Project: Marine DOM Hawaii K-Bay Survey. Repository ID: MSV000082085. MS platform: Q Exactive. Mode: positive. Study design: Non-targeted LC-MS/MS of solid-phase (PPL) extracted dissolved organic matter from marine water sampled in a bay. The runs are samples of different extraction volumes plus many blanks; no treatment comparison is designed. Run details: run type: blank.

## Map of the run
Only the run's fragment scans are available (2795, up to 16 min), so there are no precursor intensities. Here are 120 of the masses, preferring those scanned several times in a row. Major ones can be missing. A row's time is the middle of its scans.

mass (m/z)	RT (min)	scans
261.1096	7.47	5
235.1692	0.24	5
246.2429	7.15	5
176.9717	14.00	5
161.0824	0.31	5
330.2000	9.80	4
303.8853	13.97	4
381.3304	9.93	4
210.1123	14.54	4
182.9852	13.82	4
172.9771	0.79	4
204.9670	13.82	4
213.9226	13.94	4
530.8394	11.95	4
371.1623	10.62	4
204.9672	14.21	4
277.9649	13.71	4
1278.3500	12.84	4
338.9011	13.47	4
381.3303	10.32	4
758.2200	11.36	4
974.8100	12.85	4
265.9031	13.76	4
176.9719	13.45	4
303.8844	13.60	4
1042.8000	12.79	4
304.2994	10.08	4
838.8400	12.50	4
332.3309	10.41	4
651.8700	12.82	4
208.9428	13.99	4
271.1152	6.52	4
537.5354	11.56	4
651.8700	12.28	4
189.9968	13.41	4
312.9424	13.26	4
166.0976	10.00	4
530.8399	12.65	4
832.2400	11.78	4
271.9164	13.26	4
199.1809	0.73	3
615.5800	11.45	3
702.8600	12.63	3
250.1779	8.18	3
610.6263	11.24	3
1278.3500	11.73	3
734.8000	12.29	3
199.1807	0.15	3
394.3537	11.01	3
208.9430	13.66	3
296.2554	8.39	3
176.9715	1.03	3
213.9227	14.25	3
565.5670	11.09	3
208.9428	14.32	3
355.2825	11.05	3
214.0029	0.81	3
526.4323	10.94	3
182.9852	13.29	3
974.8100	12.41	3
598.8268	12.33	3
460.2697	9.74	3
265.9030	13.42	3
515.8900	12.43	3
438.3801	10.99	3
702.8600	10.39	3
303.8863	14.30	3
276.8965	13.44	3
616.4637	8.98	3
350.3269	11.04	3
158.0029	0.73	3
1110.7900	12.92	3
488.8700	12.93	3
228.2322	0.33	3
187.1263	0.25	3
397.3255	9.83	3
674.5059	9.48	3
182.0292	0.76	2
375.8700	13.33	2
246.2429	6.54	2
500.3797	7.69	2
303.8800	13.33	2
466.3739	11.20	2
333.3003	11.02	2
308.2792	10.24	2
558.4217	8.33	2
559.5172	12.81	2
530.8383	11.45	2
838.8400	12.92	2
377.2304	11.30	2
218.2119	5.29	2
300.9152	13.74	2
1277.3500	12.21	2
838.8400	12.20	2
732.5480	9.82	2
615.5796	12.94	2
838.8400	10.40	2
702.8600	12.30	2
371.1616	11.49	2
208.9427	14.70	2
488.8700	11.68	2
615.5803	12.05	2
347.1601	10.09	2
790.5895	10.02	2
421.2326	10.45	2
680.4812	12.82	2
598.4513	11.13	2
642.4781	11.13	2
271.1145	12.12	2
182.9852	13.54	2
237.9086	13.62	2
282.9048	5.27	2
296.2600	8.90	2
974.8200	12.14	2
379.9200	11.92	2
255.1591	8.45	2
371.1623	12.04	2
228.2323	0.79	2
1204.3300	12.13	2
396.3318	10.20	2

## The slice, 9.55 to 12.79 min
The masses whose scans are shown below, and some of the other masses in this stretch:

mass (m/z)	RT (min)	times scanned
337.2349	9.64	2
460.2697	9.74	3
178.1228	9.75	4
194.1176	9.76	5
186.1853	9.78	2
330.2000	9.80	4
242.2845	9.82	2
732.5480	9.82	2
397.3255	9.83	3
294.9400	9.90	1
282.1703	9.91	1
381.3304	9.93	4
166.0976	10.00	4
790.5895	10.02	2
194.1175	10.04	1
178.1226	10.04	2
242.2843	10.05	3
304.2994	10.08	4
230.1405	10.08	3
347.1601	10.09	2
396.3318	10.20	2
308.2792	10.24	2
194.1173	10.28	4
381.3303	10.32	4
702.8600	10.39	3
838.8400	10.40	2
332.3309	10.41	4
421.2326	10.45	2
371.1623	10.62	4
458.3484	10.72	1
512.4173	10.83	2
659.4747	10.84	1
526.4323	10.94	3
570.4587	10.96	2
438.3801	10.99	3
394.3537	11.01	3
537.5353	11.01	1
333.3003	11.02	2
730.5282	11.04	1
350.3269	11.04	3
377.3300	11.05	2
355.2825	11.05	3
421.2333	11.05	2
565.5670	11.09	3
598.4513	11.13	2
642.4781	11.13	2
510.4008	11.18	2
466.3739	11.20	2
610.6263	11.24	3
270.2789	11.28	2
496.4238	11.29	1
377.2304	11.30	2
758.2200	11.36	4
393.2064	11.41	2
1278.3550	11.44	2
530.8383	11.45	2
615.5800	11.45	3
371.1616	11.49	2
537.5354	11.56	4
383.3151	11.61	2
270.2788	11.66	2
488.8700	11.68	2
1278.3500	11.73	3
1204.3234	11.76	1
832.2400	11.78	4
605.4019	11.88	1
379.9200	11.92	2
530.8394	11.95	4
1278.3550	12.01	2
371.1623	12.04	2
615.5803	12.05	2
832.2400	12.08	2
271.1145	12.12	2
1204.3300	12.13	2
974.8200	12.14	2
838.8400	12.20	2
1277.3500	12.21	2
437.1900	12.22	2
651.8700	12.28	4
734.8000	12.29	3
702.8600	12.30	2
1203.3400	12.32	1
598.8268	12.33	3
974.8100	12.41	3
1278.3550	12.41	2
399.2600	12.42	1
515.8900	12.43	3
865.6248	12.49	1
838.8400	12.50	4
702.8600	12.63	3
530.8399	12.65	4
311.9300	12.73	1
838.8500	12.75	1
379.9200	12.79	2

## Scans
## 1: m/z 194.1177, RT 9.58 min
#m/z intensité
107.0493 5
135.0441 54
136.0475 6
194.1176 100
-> Composition C11H16NO2+; not identified further. Estimated probability 0.99.
Peak assignments: m/z 107.0493 C7H7O+ loss of C4H9NO; m/z 135.0441 C8H7O2+ loss of C3H9N; m/z 194.1176 precursor

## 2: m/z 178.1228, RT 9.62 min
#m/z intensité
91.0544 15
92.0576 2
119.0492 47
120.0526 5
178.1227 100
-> Composition C11H16NO+; not identified further. Estimated probability 1.00.
Peak assignments: m/z 91.0544 C7H7+ loss of C4H9NO; m/z 119.0492 C8H7O+ loss of C3H9N; m/z 178.1227 precursor
Candidates for C11H16NO [M]+, with the chance of each: 0.15 trimethyl(phenacyl)azanium, C[N+](C)(C)CC(=O)c1ccccc1; 0.05 (2-formylphenyl)methyl-trimethylazanium, C[N+](C)(C)Cc1ccccc1C=O; 0.80 not listed

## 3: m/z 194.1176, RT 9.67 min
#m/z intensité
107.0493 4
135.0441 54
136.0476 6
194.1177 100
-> Composition C11H16NO2+; not identified further. Estimated probability 0.99.
Peak assignments: m/z 107.0493 C7H7O+ loss of C4H9NO; m/z 135.0441 C8H7O2+ loss of C3H9N; m/z 194.1177 precursor

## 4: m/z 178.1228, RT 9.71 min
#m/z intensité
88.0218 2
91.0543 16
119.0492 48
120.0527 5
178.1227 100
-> Composition C11H16NO+; not identified further. Estimated probability 1.00.
Peak assignments: m/z 91.0543 C7H7+ loss of C4H9NO; m/z 119.0492 C8H7O+ loss of C3H9N; m/z 178.1227 precursor
Candidates for C11H16NO [M]+, with the chance of each: 0.15 trimethyl(phenacyl)azanium, C[N+](C)(C)CC(=O)c1ccccc1; 0.05 (2-formylphenyl)methyl-trimethylazanium, C[N+](C)(C)Cc1ccccc1C=O; 0.80 not listed

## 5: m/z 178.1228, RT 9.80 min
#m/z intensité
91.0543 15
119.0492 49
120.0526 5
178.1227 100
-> Composition C11H16NO+; not identified further. Estimated probability 1.00.
Peak assignments: m/z 91.0543 C7H7+ loss of C4H9NO; m/z 119.0492 C8H7O+ loss of C3H9N; m/z 178.1227 precursor

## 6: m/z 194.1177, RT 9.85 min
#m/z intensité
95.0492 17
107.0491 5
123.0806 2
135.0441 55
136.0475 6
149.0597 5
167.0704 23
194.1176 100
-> Composition C11H16NO2+; not identified further. Estimated probability 0.92.
Peak assignments: m/z 95.0492 C6H7O+ loss of C5H9NO; m/z 107.0491 C7H7O+ loss of C4H9NO; m/z 135.0441 C8H7O2+ loss of C3H9N; m/z 149.0597 C9H9O2+ loss of C2H7N; m/z 194.1176 precursor

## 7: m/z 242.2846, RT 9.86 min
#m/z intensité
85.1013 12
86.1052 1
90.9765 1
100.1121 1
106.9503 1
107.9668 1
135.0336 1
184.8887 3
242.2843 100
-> Composition C16H36N+; not identified further. Estimated probability 0.99.
Peak assignments: m/z 85.1013 C6H13+ loss of C10H23N; m/z 100.1121 C6H14N+ loss of C10H22; m/z 242.2843 precursor

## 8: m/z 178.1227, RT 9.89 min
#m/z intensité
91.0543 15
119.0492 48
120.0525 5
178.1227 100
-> Composition C11H16NO+; not identified further. Estimated probability 1.00.
Peak assignments: m/z 91.0543 C7H7+ loss of C4H9NO; m/z 119.0492 C8H7O+ loss of C3H9N; m/z 178.1227 precursor
Candidates for C11H16NO [M]+, with the chance of each: 0.15 trimethyl(phenacyl)azanium, C[N+](C)(C)CC(=O)c1ccccc1; 0.05 (2-formylphenyl)methyl-trimethylazanium, C[N+](C)(C)Cc1ccccc1C=O; 0.80 not listed

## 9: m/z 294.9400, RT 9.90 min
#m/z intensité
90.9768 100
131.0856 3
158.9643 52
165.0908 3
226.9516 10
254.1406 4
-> Reads as salt cluster ion. Estimated probability 0.80.

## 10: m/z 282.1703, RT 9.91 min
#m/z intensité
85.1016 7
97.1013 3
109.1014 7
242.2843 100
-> C15H24NO4+; most likely C15H20O4 as [M+NH4]+. No structure assigned. Some main peaks are unassigned, so the spectrum may be mixed.

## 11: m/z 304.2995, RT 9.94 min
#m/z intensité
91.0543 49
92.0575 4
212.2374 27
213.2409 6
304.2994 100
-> [M]+ of C21H38N: Benzododecinium, CCCCCCCCCCCC[N+](C)(C)Cc1ccccc1, or an isomer much like it. Estimated probability 0.96.
Peak assignments: m/z 91.0543 C7H7+; m/z 212.2374 C14H30N+ loss of C7H8; m/z 304.2994 precursor

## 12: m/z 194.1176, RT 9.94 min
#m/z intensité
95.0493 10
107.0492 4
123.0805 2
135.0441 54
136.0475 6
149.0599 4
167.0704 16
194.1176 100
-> Composition C11H16NO2+; not identified further. Estimated probability 0.92.
Peak assignments: m/z 95.0493 C6H7O+ loss of C5H9NO; m/z 107.0492 C7H7O+ loss of C4H9NO; m/z 135.0441 C8H7O2+ loss of C3H9N; m/z 149.0599 C9H9O2+ loss of C2H7N; m/z 194.1176 precursor

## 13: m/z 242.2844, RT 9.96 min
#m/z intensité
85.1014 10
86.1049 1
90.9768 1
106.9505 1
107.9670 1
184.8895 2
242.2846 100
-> Composition C16H36N+; not identified further. Estimated probability 0.99.
Peak assignments: m/z 85.1014 C6H13+ loss of C10H23N; m/z 242.2846 precursor

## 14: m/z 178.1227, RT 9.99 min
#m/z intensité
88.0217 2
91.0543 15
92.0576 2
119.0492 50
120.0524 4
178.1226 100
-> Composition C11H16NO+; not identified further. Estimated probability 1.00.
Peak assignments: m/z 91.0543 C7H7+ loss of C4H9NO; m/z 119.0492 C8H7O+ loss of C3H9N; m/z 178.1226 precursor
Candidates for C11H16NO [M]+, with the chance of each: 0.15 trimethyl(phenacyl)azanium, C[N+](C)(C)CC(=O)c1ccccc1; 0.05 (2-formylphenyl)methyl-trimethylazanium, C[N+](C)(C)Cc1ccccc1C=O; 0.80 not listed

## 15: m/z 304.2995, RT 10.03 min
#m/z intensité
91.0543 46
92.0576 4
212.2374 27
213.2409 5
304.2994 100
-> [M]+ of C21H38N: Benzododecinium, CCCCCCCCCCCC[N+](C)(C)Cc1ccccc1, or an isomer much like it. Estimated probability 0.93.
Peak assignments: m/z 91.0543 C7H7+; m/z 212.2374 C14H30N+ loss of C7H8; m/z 304.2994 precursor

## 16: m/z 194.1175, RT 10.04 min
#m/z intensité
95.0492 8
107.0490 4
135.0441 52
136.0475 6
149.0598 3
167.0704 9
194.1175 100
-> Composition C11H16NO2+; not identified further. Estimated probability 0.99.
Peak assignments: m/z 95.0492 C6H7O+ loss of C5H9NO; m/z 107.0490 C7H7O+ loss of C4H9NO; m/z 135.0441 C8H7O2+ loss of C3H9N; m/z 149.0598 C9H9O2+ loss of C2H7N; m/z 194.1175 precursor

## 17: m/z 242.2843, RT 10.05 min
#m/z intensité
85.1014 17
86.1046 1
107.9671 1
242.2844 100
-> Composition C16H36N+; not identified further. Estimated probability 1.00.
Peak assignments: m/z 85.1014 C6H13+ loss of C10H23N; m/z 242.2844 precursor

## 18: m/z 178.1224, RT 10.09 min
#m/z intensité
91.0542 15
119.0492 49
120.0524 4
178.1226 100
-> Composition C11H16NO+; not identified further. Estimated probability 1.00.
Peak assignments: m/z 91.0542 C7H7+ loss of C4H9NO; m/z 119.0492 C8H7O+ loss of C3H9N; m/z 178.1226 precursor

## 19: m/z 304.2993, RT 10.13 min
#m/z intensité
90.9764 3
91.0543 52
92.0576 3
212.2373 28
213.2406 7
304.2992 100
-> [M]+ of C21H38N: Benzododecinium, CCCCCCCCCCCC[N+](C)(C)Cc1ccccc1, or an isomer much like it. Estimated probability 0.92.
Peak assignments: m/z 91.0543 C7H7+; m/z 212.2373 C14H30N+ loss of C7H8; m/z 304.2992 precursor

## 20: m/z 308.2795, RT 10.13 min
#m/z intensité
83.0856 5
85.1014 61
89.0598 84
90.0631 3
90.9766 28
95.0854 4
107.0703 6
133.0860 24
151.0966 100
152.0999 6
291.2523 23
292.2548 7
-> C16H38NO4+; most likely C16H34O4 as [M+NH4]+. No structure assigned. Estimated probability 0.96.
Peak assignments: m/z 83.0856 C6H11+; m/z 85.1014 C6H13+; m/z 107.0703 C4H11O3+; m/z 151.0966 C6H15O4+ loss of C10H23N; m/z 291.2523 C16H35O4+ loss of NH3
Candidates for C16H34O4 [M+NH4]+, with the chance of each: 0.49 2-[2-(2-decoxyethoxy)ethoxy]ethanol, CCCCCCCCCCOCCOCCOCCO; 0.14 2-[2-[2-(8-methylnonoxy)ethoxy]ethoxy]ethanol, CC(C)CCCCCCCOCCOCCOCCO; 0.06 2-[2-[2-(3-methylnonoxy)ethoxy]ethoxy]ethanol, CCCCCCC(C)CCOCCOCCOCCO; 0.04 2-[2-[2-(7-methylnonoxy)ethoxy]ethoxy]ethanol, CCC(C)CCCCCCOCCOCCOCCO; 0.27 not listed

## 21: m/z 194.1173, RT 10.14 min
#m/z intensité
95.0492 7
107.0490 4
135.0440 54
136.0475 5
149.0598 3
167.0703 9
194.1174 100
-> Composition C11H16NO2+; not identified further. Estimated probability 0.99.
Peak assignments: m/z 95.0492 C6H7O+ loss of C5H9NO; m/z 107.0490 C7H7O+ loss of C4H9NO; m/z 135.0440 C8H7O2+ loss of C3H9N; m/z 149.0598 C9H9O2+ loss of C2H7N; m/z 194.1174 precursor

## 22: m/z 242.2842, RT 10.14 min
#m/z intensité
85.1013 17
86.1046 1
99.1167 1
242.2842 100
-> Composition C16H36N+; not identified further. Estimated probability 1.00. Likely class: Organonitrogen compounds.
Peak assignments: m/z 85.1013 C6H13+ loss of C10H23N; m/z 242.2842 precursor

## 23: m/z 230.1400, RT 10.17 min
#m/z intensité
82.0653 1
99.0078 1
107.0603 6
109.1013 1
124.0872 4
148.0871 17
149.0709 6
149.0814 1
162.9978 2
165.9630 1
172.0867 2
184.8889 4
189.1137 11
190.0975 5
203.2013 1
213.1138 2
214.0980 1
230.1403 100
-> Composition C12H16N5+; not identified further. Estimated probability 0.94.
Peak assignments: m/z 82.0653 C5H8N+ loss of C7H8N4; m/z 107.0603 C6H7N2+ loss of C6H9N3; m/z 109.1013 C8H13+ loss of C4H3N5; m/z 124.0872 C6H10N3+ loss of C6H6N2; m/z 148.0871 C8H10N3+ loss of C4H6N2; m/z 149.0814 C7H9N4+ loss of C5H7N; m/z 172.0867 C10H10N3+ loss of C2H6N2; m/z 189.1137 C10H13N4+ loss of C2H3N; m/z 213.1138 C12H13N4+ loss of NH3; m/z 230.1403 precursor

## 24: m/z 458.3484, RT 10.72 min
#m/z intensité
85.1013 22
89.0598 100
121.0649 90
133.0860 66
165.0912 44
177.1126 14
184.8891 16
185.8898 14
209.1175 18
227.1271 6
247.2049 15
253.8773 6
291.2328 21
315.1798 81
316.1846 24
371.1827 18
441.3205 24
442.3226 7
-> C25H48NO6+; most likely C25H44O6 as [M+NH4]+. No structure assigned. Estimated probability 0.98.
Peak assignments: m/z 85.1013 C6H13+; m/z 121.0649 C8H9O+; m/z 165.0912 C10H13O2+; m/z 209.1175 C12H17O3+; m/z 227.1271 C12H19O4+; m/z 247.2049 C17H27O+; m/z 315.1798 C16H27O6+ loss of C9H21N; m/z 441.3205 C25H45O6+ loss of NH3
Candidates for C25H44O6 [M+NH4]+, with the chance of each: 0.28 CCCCCCC(C)(C)c1ccc(OCCOCCOCCOCCOCCO)cc1; 0.14 CCCCCCCCCc1ccc(OCCOCCOCCOCCOCCO)cc1; 0.58 not listed

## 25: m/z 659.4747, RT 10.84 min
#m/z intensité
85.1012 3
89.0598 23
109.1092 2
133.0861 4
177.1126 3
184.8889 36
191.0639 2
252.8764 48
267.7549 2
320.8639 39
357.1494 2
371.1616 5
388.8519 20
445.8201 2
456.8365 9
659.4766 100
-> No confident formula. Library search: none.

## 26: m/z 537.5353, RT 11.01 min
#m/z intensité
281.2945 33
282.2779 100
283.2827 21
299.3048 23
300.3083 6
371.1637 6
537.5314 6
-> [M+H]+ of C34H68N2O2; a weak lead is N-[2-(hexadecanoylamino)ethyl]hexadecanamide, CCCCCCCCCCCCCCCC(=O)NCCNC(=O)CCCCCCCCCCCCCCC or something close to it. Estimated probability 0.68.
Peak assignments: m/z 281.2945 C18H37N2+; m/z 282.2779 C18H36NO+; m/z 299.3048 C18H39N2O+; m/z 537.5314 precursor

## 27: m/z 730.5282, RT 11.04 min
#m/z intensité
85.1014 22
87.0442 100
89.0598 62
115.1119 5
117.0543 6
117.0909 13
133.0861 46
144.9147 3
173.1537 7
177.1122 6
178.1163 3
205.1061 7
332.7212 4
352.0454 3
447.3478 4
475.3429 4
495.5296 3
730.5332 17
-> Ion formula probably C36H76NO13+. Estimated probability 0.70.
Peak assignments: m/z 85.1014 C6H13+; m/z 87.0442 C4H7O2+; m/z 89.0598 C4H9O2+; m/z 115.1119 C7H15O+; m/z 117.0543 C5H9O3+; m/z 117.0909 C6H13O2+; m/z 133.0861 C6H13O3+; m/z 173.1537 C10H21O2+; m/z 177.1122 C8H17O4+; m/z 205.1061 C9H17O5+; m/z 730.5332 precursor
Candidates for C36H72O13 [M+NH4]+, with the chance of each: 0.29 CCCCCCCCCCCCOCCOCCOCCOCCOCCOCCOCCOCCOCCOCCOCCC(=O)OC; 0.24 CCCCCCCCCCCCOCCOCCOCCOCCOCCOCCOCCOCCOCCOCCOCCOC(C)=O; 0.47 not listed

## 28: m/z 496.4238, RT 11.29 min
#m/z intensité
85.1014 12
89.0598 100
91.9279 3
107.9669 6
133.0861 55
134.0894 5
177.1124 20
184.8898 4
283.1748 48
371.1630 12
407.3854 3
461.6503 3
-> C26H58NO7+; most likely C26H54O7 as [M+NH4]+. No structure assigned. Estimated probability 0.89.
Peak assignments: m/z 85.1014 C6H13+; m/z 283.1748 C12H27O7+

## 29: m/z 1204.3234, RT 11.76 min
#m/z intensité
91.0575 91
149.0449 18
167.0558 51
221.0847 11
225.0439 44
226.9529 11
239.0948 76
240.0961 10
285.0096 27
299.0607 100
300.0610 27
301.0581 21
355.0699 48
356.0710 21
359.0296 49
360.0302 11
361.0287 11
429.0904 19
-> Reads as siloxane background ion. Estimated probability 0.95.

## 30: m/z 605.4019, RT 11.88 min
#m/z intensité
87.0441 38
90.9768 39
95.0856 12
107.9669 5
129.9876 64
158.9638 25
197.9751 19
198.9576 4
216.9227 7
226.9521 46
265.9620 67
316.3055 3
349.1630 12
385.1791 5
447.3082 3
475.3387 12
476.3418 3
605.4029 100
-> No confident formula. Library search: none.

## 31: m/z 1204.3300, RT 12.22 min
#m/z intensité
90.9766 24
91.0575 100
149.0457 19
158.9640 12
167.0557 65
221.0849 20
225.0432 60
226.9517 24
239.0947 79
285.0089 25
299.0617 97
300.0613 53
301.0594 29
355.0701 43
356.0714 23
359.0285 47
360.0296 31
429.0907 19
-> Reads as siloxane background ion. Estimated probability 0.95.

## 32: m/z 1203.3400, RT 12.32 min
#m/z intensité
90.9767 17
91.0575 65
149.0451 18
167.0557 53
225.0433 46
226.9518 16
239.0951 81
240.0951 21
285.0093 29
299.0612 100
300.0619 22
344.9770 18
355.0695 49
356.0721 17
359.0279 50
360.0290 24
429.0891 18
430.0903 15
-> Reads as siloxane background ion. Estimated probability 0.95.

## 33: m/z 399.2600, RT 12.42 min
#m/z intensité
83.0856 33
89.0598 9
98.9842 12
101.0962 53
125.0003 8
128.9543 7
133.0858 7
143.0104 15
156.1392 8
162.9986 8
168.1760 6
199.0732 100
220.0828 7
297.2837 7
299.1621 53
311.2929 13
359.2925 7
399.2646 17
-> No confident formula. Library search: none.

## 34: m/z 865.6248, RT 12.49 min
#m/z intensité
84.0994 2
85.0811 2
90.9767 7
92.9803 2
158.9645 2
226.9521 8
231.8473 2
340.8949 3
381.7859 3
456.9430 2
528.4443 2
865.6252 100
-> Ion formula probably C44H90NaO14+. This ion alone may not settle the call.

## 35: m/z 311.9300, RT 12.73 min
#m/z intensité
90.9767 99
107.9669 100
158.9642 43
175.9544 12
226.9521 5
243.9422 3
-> Reads as inorganic or metal-containing ion. Estimated probability 0.80.

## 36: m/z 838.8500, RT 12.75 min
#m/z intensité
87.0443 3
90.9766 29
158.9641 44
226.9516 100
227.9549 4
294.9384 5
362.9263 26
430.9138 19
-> Likely salt cluster ion: C12H8O20F6Na11+. Estimated probability 0.89.

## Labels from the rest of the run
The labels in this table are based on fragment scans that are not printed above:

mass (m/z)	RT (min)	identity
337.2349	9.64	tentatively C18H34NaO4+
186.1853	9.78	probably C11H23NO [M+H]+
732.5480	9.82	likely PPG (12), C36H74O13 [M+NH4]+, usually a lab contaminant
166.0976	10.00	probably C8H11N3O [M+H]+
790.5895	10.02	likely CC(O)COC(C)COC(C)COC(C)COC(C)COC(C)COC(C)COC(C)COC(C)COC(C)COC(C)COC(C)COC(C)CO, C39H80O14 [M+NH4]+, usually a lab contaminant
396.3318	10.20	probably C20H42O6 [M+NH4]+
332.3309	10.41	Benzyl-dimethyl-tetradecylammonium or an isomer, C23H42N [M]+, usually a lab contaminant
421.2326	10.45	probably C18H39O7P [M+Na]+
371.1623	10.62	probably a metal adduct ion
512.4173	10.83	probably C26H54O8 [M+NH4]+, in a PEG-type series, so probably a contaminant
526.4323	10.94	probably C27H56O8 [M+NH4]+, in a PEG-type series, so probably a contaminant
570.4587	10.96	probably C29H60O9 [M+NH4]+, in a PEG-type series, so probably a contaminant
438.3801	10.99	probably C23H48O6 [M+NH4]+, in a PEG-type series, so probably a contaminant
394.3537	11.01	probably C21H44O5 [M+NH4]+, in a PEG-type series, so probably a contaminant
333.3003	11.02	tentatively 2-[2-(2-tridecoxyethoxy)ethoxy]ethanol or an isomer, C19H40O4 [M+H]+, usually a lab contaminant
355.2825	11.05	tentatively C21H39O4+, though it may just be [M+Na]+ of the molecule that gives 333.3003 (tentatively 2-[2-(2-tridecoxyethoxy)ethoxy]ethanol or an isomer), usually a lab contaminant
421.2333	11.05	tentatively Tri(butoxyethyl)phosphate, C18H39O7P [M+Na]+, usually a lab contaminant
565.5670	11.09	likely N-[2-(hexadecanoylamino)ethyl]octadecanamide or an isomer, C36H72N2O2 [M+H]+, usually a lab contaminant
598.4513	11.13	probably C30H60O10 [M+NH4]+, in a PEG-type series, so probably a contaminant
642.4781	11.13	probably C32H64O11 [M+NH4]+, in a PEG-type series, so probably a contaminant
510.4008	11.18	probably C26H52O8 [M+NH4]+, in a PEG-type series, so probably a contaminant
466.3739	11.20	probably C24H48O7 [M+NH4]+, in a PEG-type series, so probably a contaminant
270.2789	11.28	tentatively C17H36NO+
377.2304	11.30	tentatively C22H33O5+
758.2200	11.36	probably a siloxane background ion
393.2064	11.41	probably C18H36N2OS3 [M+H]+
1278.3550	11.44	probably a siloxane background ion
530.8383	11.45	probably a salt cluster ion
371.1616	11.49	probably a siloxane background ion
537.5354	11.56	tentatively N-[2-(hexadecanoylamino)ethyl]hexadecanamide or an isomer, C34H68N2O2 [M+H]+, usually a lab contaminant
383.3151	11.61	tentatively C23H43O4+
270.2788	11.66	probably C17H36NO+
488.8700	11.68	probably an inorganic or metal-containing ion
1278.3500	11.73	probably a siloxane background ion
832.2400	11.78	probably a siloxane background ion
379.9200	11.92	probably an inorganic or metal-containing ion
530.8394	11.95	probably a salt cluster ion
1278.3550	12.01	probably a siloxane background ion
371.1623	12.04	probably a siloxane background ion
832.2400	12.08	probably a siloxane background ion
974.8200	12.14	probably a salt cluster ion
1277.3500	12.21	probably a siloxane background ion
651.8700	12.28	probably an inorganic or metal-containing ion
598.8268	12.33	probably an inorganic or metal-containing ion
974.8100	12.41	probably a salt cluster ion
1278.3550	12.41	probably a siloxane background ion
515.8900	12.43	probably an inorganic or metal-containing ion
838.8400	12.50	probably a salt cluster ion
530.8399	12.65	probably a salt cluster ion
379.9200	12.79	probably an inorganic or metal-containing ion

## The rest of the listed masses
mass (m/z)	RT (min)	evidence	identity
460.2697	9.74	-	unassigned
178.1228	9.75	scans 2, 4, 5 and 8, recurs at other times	C11H16NO+ (perhaps background, or a peak's tail)
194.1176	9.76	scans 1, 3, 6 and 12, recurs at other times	C11H16NO2+ (perhaps background, or a peak's tail)
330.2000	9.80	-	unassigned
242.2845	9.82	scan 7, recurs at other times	C16H36N+ (perhaps background, or a peak's tail)
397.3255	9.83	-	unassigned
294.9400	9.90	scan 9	probably a salt cluster ion
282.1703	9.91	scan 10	probably C15H20O4 [M+NH4]+ (the spectrum may be mixed)
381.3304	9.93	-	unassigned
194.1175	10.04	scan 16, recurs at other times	C11H16NO2+ (perhaps background, or a peak's tail)
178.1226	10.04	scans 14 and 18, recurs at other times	C11H16NO+ (perhaps background, or a peak's tail)
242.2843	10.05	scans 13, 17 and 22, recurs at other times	C16H36N+ (perhaps background, or a peak's tail)
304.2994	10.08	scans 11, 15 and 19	Benzododecinium or an isomer, C21H38N [M]+, usually a lab contaminant
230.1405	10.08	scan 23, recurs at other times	C12H16N5+ (perhaps background, or a peak's tail)
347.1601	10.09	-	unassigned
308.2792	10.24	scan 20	probably C16H34O4 [M+NH4]+
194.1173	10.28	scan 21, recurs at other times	C11H16NO2+ (perhaps background, or a peak's tail)
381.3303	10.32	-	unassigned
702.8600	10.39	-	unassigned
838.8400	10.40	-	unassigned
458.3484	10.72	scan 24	probably C25H44O6 [M+NH4]+, in a PEG-type series, so probably a contaminant
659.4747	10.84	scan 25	unassigned
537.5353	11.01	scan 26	tentatively N-[2-(hexadecanoylamino)ethyl]hexadecanamide or an isomer, C34H68N2O2 [M+H]+, usually a lab contaminant
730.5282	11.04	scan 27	tentatively C36H76NO13+
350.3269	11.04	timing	probably [M+NH4]+ of the molecule that gives 333.3003 (tentatively 2-[2-(2-tridecoxyethoxy)ethoxy]ethanol or an isomer), usually a lab contaminant
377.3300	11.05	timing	probably [M+H]+ of the molecule that gives 394.3537 (C21H44O5), in a PEG-type series, so probably a contaminant
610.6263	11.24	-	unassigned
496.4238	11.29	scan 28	probably C26H54O7 [M+NH4]+
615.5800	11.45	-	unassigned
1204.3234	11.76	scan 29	probably a siloxane background ion
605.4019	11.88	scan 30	unassigned
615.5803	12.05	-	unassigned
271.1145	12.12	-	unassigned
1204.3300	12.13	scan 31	probably a siloxane background ion
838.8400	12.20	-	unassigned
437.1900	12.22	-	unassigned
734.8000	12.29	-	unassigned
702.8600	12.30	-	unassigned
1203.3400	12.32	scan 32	probably a siloxane background ion
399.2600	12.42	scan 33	unassigned
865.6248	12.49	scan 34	tentatively C44H90NaO14+
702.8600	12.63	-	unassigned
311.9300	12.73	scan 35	probably an inorganic or metal-containing ion
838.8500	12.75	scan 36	probably a salt cluster ion

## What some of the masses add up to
- At 11.01 min, 2 masses probably come from one molecule, C21H44O5, in a PEG-type series, so probably a contaminant: 394.3537 [M+NH4]+ and 377.3300 [M+H]+.
- At 11.02 min, 2 masses probably come from one molecule, tentatively 2-[2-(2-tridecoxyethoxy)ethoxy]ethanol or an isomer (C19H40O4), usually a lab contaminant: 333.3003 [M+H]+ and 350.3269 [M+NH4]+.